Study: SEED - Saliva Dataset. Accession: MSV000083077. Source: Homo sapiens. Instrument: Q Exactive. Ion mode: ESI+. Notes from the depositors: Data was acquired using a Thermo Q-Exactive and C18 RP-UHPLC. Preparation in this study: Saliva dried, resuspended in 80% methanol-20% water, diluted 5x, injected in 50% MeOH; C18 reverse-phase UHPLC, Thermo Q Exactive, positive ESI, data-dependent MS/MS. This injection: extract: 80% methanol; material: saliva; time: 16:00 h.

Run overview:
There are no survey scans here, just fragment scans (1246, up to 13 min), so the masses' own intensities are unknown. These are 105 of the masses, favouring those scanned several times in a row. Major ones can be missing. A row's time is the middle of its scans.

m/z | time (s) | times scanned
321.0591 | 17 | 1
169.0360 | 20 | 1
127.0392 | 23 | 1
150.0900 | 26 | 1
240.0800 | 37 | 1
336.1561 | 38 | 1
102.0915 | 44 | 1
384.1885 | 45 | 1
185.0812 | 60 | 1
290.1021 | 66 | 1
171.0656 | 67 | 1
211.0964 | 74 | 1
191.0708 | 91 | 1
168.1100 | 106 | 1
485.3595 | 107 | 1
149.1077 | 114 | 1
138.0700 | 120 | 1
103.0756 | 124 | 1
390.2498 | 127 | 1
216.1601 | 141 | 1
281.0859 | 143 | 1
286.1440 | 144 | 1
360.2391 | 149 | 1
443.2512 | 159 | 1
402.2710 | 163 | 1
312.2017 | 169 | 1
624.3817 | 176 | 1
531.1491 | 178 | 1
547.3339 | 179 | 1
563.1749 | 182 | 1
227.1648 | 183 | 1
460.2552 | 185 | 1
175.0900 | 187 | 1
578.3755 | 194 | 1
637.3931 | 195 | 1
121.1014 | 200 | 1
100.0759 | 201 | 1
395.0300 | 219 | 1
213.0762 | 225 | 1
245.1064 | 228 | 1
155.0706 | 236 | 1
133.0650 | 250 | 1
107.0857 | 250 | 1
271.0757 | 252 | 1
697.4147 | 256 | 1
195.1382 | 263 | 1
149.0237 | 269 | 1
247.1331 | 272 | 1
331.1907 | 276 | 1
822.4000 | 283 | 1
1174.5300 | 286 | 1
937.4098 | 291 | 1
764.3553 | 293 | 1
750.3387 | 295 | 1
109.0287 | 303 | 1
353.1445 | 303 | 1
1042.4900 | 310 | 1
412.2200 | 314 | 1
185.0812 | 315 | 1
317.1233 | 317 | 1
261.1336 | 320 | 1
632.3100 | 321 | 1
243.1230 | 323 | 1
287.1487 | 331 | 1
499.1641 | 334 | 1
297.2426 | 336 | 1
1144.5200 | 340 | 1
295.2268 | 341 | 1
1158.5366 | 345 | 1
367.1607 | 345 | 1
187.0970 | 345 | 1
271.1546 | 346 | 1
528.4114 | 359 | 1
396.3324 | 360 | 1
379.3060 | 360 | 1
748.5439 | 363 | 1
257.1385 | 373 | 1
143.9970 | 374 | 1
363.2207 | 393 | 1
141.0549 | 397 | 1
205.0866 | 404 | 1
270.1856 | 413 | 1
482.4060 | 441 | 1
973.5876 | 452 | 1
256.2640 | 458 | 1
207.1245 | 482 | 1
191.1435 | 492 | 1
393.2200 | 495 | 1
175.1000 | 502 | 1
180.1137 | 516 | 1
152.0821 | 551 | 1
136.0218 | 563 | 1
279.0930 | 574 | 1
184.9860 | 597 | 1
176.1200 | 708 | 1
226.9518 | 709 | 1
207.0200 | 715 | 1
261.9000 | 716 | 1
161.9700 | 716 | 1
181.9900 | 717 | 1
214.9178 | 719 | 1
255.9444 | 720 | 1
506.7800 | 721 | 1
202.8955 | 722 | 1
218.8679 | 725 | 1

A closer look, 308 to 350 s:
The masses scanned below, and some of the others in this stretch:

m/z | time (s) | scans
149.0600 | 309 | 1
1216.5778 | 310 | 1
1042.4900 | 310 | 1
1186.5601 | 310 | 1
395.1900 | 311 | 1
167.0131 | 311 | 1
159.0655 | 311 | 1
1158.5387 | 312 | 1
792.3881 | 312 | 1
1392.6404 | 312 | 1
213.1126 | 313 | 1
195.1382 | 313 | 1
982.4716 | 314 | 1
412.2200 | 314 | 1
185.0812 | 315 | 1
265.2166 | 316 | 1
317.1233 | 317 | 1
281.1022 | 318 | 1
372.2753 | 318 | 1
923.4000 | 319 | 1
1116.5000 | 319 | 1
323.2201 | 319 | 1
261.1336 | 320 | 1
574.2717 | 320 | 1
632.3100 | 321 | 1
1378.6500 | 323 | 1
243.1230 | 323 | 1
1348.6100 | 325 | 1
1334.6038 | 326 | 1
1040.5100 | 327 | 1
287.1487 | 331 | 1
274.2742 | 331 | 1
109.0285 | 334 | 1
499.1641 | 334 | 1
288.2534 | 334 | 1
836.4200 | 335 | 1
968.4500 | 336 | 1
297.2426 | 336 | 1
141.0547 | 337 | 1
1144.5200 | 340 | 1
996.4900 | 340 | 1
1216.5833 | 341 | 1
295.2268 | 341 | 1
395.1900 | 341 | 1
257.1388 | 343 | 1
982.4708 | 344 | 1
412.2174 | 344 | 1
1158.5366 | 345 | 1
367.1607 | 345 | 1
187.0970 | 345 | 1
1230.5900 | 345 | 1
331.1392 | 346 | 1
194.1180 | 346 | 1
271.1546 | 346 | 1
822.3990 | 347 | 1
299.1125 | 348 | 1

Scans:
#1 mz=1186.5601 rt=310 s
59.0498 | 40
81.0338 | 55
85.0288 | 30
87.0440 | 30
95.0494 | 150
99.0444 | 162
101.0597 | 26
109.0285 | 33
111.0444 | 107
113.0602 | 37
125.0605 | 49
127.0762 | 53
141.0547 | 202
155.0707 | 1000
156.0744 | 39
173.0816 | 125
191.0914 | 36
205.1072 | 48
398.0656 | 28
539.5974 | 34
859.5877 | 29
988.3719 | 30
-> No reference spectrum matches. No confident formula. Fragments with one fitting formula: 155.0707 C8H11O3+, 127.0762 C7H11O2+, 111.0444 C6H7O2+, 99.0444 C5H7O2+, 95.0494 C6H7O+, 81.0338 C5H5O+.

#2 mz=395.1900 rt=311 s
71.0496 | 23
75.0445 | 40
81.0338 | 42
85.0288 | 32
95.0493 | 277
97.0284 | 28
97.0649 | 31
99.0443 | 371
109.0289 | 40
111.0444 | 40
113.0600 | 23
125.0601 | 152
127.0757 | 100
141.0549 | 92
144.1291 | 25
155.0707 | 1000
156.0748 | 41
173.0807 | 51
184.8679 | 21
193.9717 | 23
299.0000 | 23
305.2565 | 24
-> Ion C17H31O10+, likely [M+H]+ of C17H30O10; structure open. (p = 0.80).
Peaks: 75.0445 C3H7O2+; 81.0338 C5H5O+; 95.0493 C6H7O+; 99.0443 C5H7O2+; 111.0444 C6H7O2+; 125.0601 C7H9O2+; 127.0757 C7H11O2+; 141.0549 C7H9O3+; 155.0707 C8H11O3+; 173.0807 C8H13O4+
Candidates for C17H30O10 [M+H]+, with the chance of each: COCC1OC(OC2C3COC(O3)C(OC)C2OC)C(OC)C(OC)C1O (in silico) 0.10; COCC1OC(OC2C3COC(O3)C(O)C2OC)C(OC)C(OC)C1OC (in silico) 0.03; COCC1OC(OC2C=C(OC)C(O)OC2CO)C(OC)C(OC)C1OC 0.03; COCC1OC(OC2C3COC(O3)C(OC)C2OC)C(O)C(OC)C1OC (in silico) 0.03; not listed 0.81

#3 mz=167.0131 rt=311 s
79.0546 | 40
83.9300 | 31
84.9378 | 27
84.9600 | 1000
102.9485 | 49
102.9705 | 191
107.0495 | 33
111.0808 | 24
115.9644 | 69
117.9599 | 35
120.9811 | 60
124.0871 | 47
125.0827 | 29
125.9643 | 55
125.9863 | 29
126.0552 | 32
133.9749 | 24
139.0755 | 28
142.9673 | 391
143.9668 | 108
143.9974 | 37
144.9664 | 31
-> Likely inorganic or metal-containing ion. (p = 0.80)

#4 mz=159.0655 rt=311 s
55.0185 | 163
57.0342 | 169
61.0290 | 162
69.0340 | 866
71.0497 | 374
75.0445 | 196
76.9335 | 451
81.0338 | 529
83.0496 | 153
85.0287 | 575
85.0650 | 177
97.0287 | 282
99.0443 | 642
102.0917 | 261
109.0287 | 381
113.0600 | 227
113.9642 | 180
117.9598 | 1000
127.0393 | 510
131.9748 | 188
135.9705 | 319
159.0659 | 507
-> Ion C7H11O4+, likely [M+H]+ of C7H10O4; structure open. (p = 0.75).
Peaks: 55.0185 C3H3O+; 57.0342 C3H5O+; 61.0290 C2H5O2+ (C5H6O2 lost); 69.0340 C4H5O+ (C3H6O3 lost); 71.0497 C4H7O+ (C3H4O3 lost); 75.0445 C3H7O2+ (C4H4O2 lost); 81.0338 C5H5O+ (C2H6O3 lost); 83.0496 C5H7O+ (C2H4O3 lost); 85.0287 C4H5O2+ (C3H6O2 lost); 85.0650 C5H9O+ (C2H2O3 lost); 97.0287 C5H5O2+ (C2H6O2 lost); 99.0443 C5H7O2+ (C2H4O2 lost); 109.0287 C6H5O2+; 113.0600 C6H9O2+ (CH2O2 lost); 127.0393 C6H7O3+ (CH4O lost); 159.0659 C7H11O4+ (precursor)

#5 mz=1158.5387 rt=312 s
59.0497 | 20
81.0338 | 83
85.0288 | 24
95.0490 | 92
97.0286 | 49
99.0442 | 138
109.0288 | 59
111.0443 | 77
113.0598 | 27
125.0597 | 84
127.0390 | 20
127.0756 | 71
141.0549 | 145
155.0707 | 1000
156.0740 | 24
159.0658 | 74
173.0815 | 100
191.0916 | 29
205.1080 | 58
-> Tentative composition C48H88NO30+. (p = 0.58).
Peaks: 81.0338 C5H5O+; 95.0490 C6H7O+; 97.0286 C5H5O2+; 99.0442 C5H7O2+; 109.0288 C6H5O2+; 111.0443 C6H7O2+; 125.0597 C7H9O2+; 127.0756 C7H11O2+; 141.0549 C7H9O3+; 155.0707 C8H11O3+; 159.0658 C7H11O4+; 173.0815 C8H13O4+; 205.1080 C9H17O5+

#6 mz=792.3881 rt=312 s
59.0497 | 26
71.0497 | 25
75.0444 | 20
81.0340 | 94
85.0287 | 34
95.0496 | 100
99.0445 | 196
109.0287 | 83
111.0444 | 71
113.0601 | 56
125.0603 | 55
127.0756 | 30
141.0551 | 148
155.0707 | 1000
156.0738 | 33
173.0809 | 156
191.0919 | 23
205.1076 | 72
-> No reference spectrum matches. No confident formula. Fragments with one fitting formula: 155.0707 C8H11O3+, 141.0551 C7H9O3+, 125.0603 C7H9O2+, 113.0601 C6H9O2+, 111.0444 C6H7O2+, 109.0287 C6H5O2+, 99.0445 C5H7O2+, 95.0496 C6H7O+, 81.0340 C5H5O+.

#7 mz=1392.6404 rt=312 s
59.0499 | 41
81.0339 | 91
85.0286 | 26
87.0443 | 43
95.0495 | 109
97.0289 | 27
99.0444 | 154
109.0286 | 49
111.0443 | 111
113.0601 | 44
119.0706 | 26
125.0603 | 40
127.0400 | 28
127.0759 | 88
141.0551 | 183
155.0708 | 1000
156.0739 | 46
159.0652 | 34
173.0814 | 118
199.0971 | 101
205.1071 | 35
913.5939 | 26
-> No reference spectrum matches. No confident formula. Fragments with one fitting formula: 155.0708 C8H11O3+, 141.0551 C7H9O3+, 127.0759 C7H11O2+, 111.0443 C6H7O2+, 99.0444 C5H7O2+, 95.0495 C6H7O+, 81.0339 C5H5O+.

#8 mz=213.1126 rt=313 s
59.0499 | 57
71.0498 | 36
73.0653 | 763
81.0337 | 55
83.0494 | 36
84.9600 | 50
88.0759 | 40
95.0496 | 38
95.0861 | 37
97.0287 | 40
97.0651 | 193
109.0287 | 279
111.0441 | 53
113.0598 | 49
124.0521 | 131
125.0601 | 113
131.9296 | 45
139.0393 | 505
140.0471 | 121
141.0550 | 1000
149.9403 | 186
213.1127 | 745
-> Ion C11H17O4+, likely [M+H]+ of C11H16O4; structure open. (p = 0.85).
Peaks: 59.0499 C3H7O+; 73.0653 C4H9O+; 81.0337 C5H5O+; 97.0287 C5H5O2+; 97.0651 C6H9O+; 109.0287 C6H5O2+; 111.0441 C6H7O2+; 113.0598 C6H9O2+; 124.0521 C7H8O2+•; 125.0601 C7H9O2+ (C4H8O2 lost); 139.0393 C7H7O3+ (C4H10O lost); 140.0471 C7H8O3+•; 141.0550 C7H9O3+ (C4H8O lost); 213.1127 C11H17O4+ (precursor)

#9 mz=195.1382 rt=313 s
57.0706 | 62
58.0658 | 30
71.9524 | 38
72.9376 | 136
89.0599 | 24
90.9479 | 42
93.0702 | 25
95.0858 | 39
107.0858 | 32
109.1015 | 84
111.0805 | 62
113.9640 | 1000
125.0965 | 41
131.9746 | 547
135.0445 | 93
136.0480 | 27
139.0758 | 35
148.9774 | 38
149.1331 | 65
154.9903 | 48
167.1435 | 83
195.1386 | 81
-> Ion C12H19O2+, likely [M+H]+ of C12H18O2; structure open. Much of the strong signal is not assigned to this ion.

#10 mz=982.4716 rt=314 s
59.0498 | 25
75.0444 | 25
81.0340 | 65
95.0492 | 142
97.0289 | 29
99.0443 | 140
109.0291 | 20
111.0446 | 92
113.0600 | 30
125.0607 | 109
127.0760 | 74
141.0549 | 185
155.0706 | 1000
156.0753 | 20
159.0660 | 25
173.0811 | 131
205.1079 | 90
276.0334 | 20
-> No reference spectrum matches. No confident formula. Fragments with one fitting formula: 155.0706 C8H11O3+, 141.0549 C7H9O3+, 127.0760 C7H11O2+, 125.0607 C7H9O2+, 111.0446 C6H7O2+, 99.0443 C5H7O2+, 95.0492 C6H7O+, 81.0340 C5H5O+.

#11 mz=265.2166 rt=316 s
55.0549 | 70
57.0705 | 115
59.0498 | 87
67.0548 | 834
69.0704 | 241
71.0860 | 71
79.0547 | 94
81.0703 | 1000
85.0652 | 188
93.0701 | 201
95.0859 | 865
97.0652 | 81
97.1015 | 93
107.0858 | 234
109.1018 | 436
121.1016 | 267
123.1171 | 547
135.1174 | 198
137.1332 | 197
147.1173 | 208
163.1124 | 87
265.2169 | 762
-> Ion formula C17H29O2+; adduct and structure open. (p = 1.00). Class: Fatty Acyls.
Peaks: 55.0549 C4H7+; 57.0705 C4H9+; 59.0498 C3H7O+; 67.0548 C5H7+; 69.0704 C5H9+; 71.0860 C5H11+; 79.0547 C6H7+; 81.0703 C6H9+; 85.0652 C5H9O+; 93.0701 C7H9+; 95.0859 C7H11+; 97.0652 C6H9O+; 97.1015 C7H13+; 107.0858 C8H11+; 109.1018 C8H13+; 121.1016 C9H13+; 123.1171 C9H15+; 135.1174 C10H15+; 137.1332 C10H17+; 147.1173 C11H15+; 163.1124 C11H15O+; 265.2169 C17H29O2+ (precursor)

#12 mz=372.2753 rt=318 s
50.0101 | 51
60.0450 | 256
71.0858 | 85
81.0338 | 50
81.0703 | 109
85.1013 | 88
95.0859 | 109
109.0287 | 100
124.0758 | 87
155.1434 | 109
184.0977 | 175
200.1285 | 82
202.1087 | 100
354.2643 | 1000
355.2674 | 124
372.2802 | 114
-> Ion C20H38NO5+, likely [M+H]+ of C20H37NO5; structure open. (p = 0.91).
Peaks: 60.0450 C2H6NO+; 71.0858 C5H11+; 81.0338 C5H5O+; 81.0703 C6H9+; 85.1013 C6H13+; 95.0859 C7H11+; 109.0287 C6H5O2+; 124.0758 C7H10NO+; 155.1434 C10H19O+; 184.0977 C9H14NO3+; 200.1285 C10H18NO3+; 202.1087 C9H16NO4+; 354.2643 C20H36NO4+ (H2O lost)

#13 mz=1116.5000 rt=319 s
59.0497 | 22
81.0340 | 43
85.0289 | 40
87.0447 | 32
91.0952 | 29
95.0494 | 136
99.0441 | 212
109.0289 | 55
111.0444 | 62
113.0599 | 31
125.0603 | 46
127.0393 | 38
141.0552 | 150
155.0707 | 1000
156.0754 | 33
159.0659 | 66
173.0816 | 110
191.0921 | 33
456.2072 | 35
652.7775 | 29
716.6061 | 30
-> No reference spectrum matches. No confident formula. Fragments with one fitting formula: 155.0707 C8H11O3+, 141.0552 C7H9O3+, 111.0444 C6H7O2+, 109.0289 C6H5O2+, 95.0494 C6H7O+.

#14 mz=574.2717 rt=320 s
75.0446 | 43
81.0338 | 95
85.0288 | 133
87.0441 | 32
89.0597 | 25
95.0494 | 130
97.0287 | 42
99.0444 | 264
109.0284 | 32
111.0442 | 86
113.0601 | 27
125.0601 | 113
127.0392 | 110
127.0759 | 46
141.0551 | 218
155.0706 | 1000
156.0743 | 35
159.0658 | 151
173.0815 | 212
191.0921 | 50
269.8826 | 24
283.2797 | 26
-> Ion C23H44NO15+, likely [M+NH4]+ of C23H40O15; structure open. (p = 0.81).
Peaks: 75.0446 C3H7O2+; 81.0338 C5H5O+; 85.0288 C4H5O2+; 95.0494 C6H7O+; 97.0287 C5H5O2+; 99.0444 C5H7O2+; 111.0442 C6H7O2+; 125.0601 C7H9O2+; 127.0392 C6H7O3+; 127.0759 C7H11O2+; 141.0551 C7H9O3+; 155.0706 C8H11O3+; 159.0658 C7H11O4+; 173.0815 C8H13O4+; 191.0921 C8H15O5+

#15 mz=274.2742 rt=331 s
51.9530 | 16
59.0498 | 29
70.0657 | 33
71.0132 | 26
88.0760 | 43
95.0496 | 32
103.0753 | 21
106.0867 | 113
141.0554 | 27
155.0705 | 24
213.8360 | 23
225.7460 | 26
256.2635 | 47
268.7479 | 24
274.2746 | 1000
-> Ion C16H36NO2+, likely [M+H]+ of C16H35NO2; structure open. (p = 0.87).
Peaks: 59.0498 C3H7O+; 70.0657 C4H8N+; 88.0760 C4H10NO+; 103.0753 C5H11O2+; 106.0867 C4H12NO2+; 256.2635 C16H34NO+ (H2O lost); 274.2746 C16H36NO2+ (precursor)
Candidates, with the chance of each: Lauryldiethanolamine, CCCCCCCCCCCCN(CCO)CCO as [M+H]+ 0.29; Palmitic acid, CCCCCCCCCCCCCCCC(=O)O as [M+NH4]+ 0.14; not listed 0.57

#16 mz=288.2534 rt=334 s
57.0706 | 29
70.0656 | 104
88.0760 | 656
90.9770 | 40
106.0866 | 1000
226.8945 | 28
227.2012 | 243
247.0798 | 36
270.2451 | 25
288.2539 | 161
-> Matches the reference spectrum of Lauryl diethanolamide. Formula C16H33NO3, ion [M+H]+, structure CCCCCCCCCCCC(=O)N(CCO)CCO. Chain, branch and double-bond positions are not determined.
Peaks: 57.0706 C4H9+; 70.0656 C4H8N+; 88.0760 C4H10NO+; 106.0866 C4H12NO2+; 227.2012 C14H27O2+ (C2H7NO lost); 288.2539 C16H34NO3+ (precursor)

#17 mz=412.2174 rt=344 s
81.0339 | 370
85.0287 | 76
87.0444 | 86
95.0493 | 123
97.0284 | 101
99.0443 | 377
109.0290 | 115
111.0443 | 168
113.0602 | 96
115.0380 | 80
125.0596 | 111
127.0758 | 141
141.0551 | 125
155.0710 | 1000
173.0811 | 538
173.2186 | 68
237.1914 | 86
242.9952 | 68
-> Ion C17H34NO10+, likely [M+NH4]+ of C17H30O10; structure open. (p = 0.85).
Peaks: 81.0339 C5H5O+; 85.0287 C4H5O2+; 87.0444 C4H7O2+; 95.0493 C6H7O+; 97.0284 C5H5O2+; 99.0443 C5H7O2+; 109.0290 C6H5O2+; 111.0443 C6H7O2+; 113.0602 C6H9O2+; 125.0596 C7H9O2+; 127.0758 C7H11O2+; 141.0551 C7H9O3+; 155.0710 C8H11O3+; 173.0811 C8H13O4+

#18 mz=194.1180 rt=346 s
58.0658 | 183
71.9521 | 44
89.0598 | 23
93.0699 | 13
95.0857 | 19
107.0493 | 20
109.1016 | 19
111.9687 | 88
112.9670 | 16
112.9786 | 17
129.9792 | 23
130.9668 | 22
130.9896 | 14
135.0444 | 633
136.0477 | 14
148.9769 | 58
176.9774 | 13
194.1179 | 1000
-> [M]+ of C11H16NO2; best candidate, uncertain: (4-carboxyphenyl)methyl-trimethylazanium, C[N+](C)(C)Cc1ccc(C(=O)O)cc1. (p = 0.56).
Peaks: 58.0658 C3H8N+; 135.0444 C8H7O2+ (C3H9N lost); 194.1179 C11H16NO2+ (precursor)
Candidates for C11H16NO2 [M]+, with the chance of each: (4-carboxyphenyl)methyl-trimethylazanium, C[N+](C)(C)Cc1ccc(C(=O)O)cc1 0.56; (3-carboxyphenyl)methyl-trimethylazanium, C[N+](C)(C)Cc1cccc(C(=O)O)c1 0.06; not listed 0.38

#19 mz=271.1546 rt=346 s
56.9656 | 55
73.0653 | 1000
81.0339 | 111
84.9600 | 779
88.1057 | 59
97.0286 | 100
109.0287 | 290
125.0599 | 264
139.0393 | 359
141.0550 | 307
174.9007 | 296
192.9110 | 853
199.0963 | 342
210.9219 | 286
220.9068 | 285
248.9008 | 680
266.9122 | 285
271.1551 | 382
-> Tentative composition C15H19N4O+. The call may need more than this one scan. Much of the strong signal is not assigned to this ion.

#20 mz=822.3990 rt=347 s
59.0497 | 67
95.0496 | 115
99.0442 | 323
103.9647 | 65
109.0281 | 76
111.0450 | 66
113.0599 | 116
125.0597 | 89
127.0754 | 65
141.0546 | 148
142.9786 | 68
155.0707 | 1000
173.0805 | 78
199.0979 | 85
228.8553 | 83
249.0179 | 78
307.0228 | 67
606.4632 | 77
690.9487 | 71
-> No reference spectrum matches. No confident formula. Fragments with one fitting formula: 155.0707 C8H11O3+, 113.0599 C6H9O2+, 111.0450 C6H7O2+, 99.0442 C5H7O2+, 95.0496 C6H7O+, 59.0497 C3H7O+.

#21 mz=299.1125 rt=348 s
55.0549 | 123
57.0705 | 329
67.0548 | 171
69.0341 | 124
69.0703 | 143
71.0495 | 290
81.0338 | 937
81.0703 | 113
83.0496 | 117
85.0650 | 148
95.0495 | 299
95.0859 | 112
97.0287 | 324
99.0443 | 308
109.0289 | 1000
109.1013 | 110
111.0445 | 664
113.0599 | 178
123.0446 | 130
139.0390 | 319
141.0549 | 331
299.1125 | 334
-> Tentative composition C14H19O7+. (p = 0.56).
Peaks: 55.0549 C4H7+; 57.0705 C4H9+; 67.0548 C5H7+; 69.0341 C4H5O+; 69.0703 C5H9+; 71.0495 C4H7O+; 81.0338 C5H5O+; 81.0703 C6H9+; 83.0496 C5H7O+; 85.0650 C5H9O+; 95.0495 C6H7O+; 95.0859 C7H11+; 97.0287 C5H5O2+; 99.0443 C5H7O2+; 109.0289 C6H5O2+; 109.1013 C8H13+; 111.0445 C6H7O2+; 113.0599 C6H9O2+; 123.0446 C7H7O2+; 139.0390 C7H7O3+; 141.0549 C7H9O3+; 299.1125 C14H19O7+ (precursor)

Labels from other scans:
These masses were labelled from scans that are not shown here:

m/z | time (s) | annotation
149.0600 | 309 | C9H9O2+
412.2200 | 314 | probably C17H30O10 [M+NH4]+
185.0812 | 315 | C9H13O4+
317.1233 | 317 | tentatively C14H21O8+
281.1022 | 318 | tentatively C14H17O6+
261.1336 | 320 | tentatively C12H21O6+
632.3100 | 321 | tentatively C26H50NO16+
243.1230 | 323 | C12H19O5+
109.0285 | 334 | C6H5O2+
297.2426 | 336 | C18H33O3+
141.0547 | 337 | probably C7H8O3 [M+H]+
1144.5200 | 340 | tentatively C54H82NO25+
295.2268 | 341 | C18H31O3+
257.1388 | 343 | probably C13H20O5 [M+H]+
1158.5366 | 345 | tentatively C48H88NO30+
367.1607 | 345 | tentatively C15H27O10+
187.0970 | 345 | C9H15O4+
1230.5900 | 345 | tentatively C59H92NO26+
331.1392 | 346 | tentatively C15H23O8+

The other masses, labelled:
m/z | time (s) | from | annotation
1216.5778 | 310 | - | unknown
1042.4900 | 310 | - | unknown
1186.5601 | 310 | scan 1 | unknown
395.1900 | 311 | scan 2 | probably C17H30O10 [M+H]+
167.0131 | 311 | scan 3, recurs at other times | probably an inorganic or metal-containing ion (perhaps background, or a peak's tail)
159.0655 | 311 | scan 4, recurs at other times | probably C7H10O4 [M+H]+ (perhaps background, or a peak's tail)
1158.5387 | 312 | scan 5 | tentatively C48H88NO30+
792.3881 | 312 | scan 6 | unknown
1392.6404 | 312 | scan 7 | unknown
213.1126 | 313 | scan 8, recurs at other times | probably C11H16O4 [M+H]+ (perhaps background, or a peak's tail)
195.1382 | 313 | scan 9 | probably C12H18O2 [M+H]+ (the spectrum may be mixed)
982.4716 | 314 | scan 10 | unknown
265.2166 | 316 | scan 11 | C17H29O2+
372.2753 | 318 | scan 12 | probably C20H37NO5 [M+H]+
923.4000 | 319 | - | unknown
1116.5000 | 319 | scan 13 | unknown
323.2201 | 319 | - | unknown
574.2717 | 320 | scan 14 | probably C23H40O15 [M+NH4]+
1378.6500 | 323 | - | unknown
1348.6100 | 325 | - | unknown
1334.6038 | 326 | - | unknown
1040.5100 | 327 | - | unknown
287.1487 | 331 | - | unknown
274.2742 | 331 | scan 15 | probably C16H35NO2 [M+H]+
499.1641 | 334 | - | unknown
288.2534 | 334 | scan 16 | putatively Lauryl diethanolamide or an isomer, C16H33NO3 [M+H]+, usually a lab contaminant
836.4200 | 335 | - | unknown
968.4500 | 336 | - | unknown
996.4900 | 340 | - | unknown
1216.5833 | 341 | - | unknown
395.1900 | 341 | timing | probably [M+H]+ of the molecule that gives 412.2174 (C17H30O10)
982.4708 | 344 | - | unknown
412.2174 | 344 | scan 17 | probably C17H30O10 [M+NH4]+
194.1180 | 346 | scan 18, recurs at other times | tentatively (4-carboxyphenyl)methyl-trimethylazanium, C11H16NO2 [M]+, usually a lab contaminant (perhaps background, or a peak's tail)
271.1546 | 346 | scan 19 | tentatively C15H19N4O+ (the spectrum may be mixed)
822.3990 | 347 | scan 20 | unknown
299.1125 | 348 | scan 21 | tentatively C14H19O7+

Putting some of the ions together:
- At 344 s, 2 masses probably come from one molecule, C17H30O10: 412.2174 [M+NH4]+ and 395.1900 [M+H]+.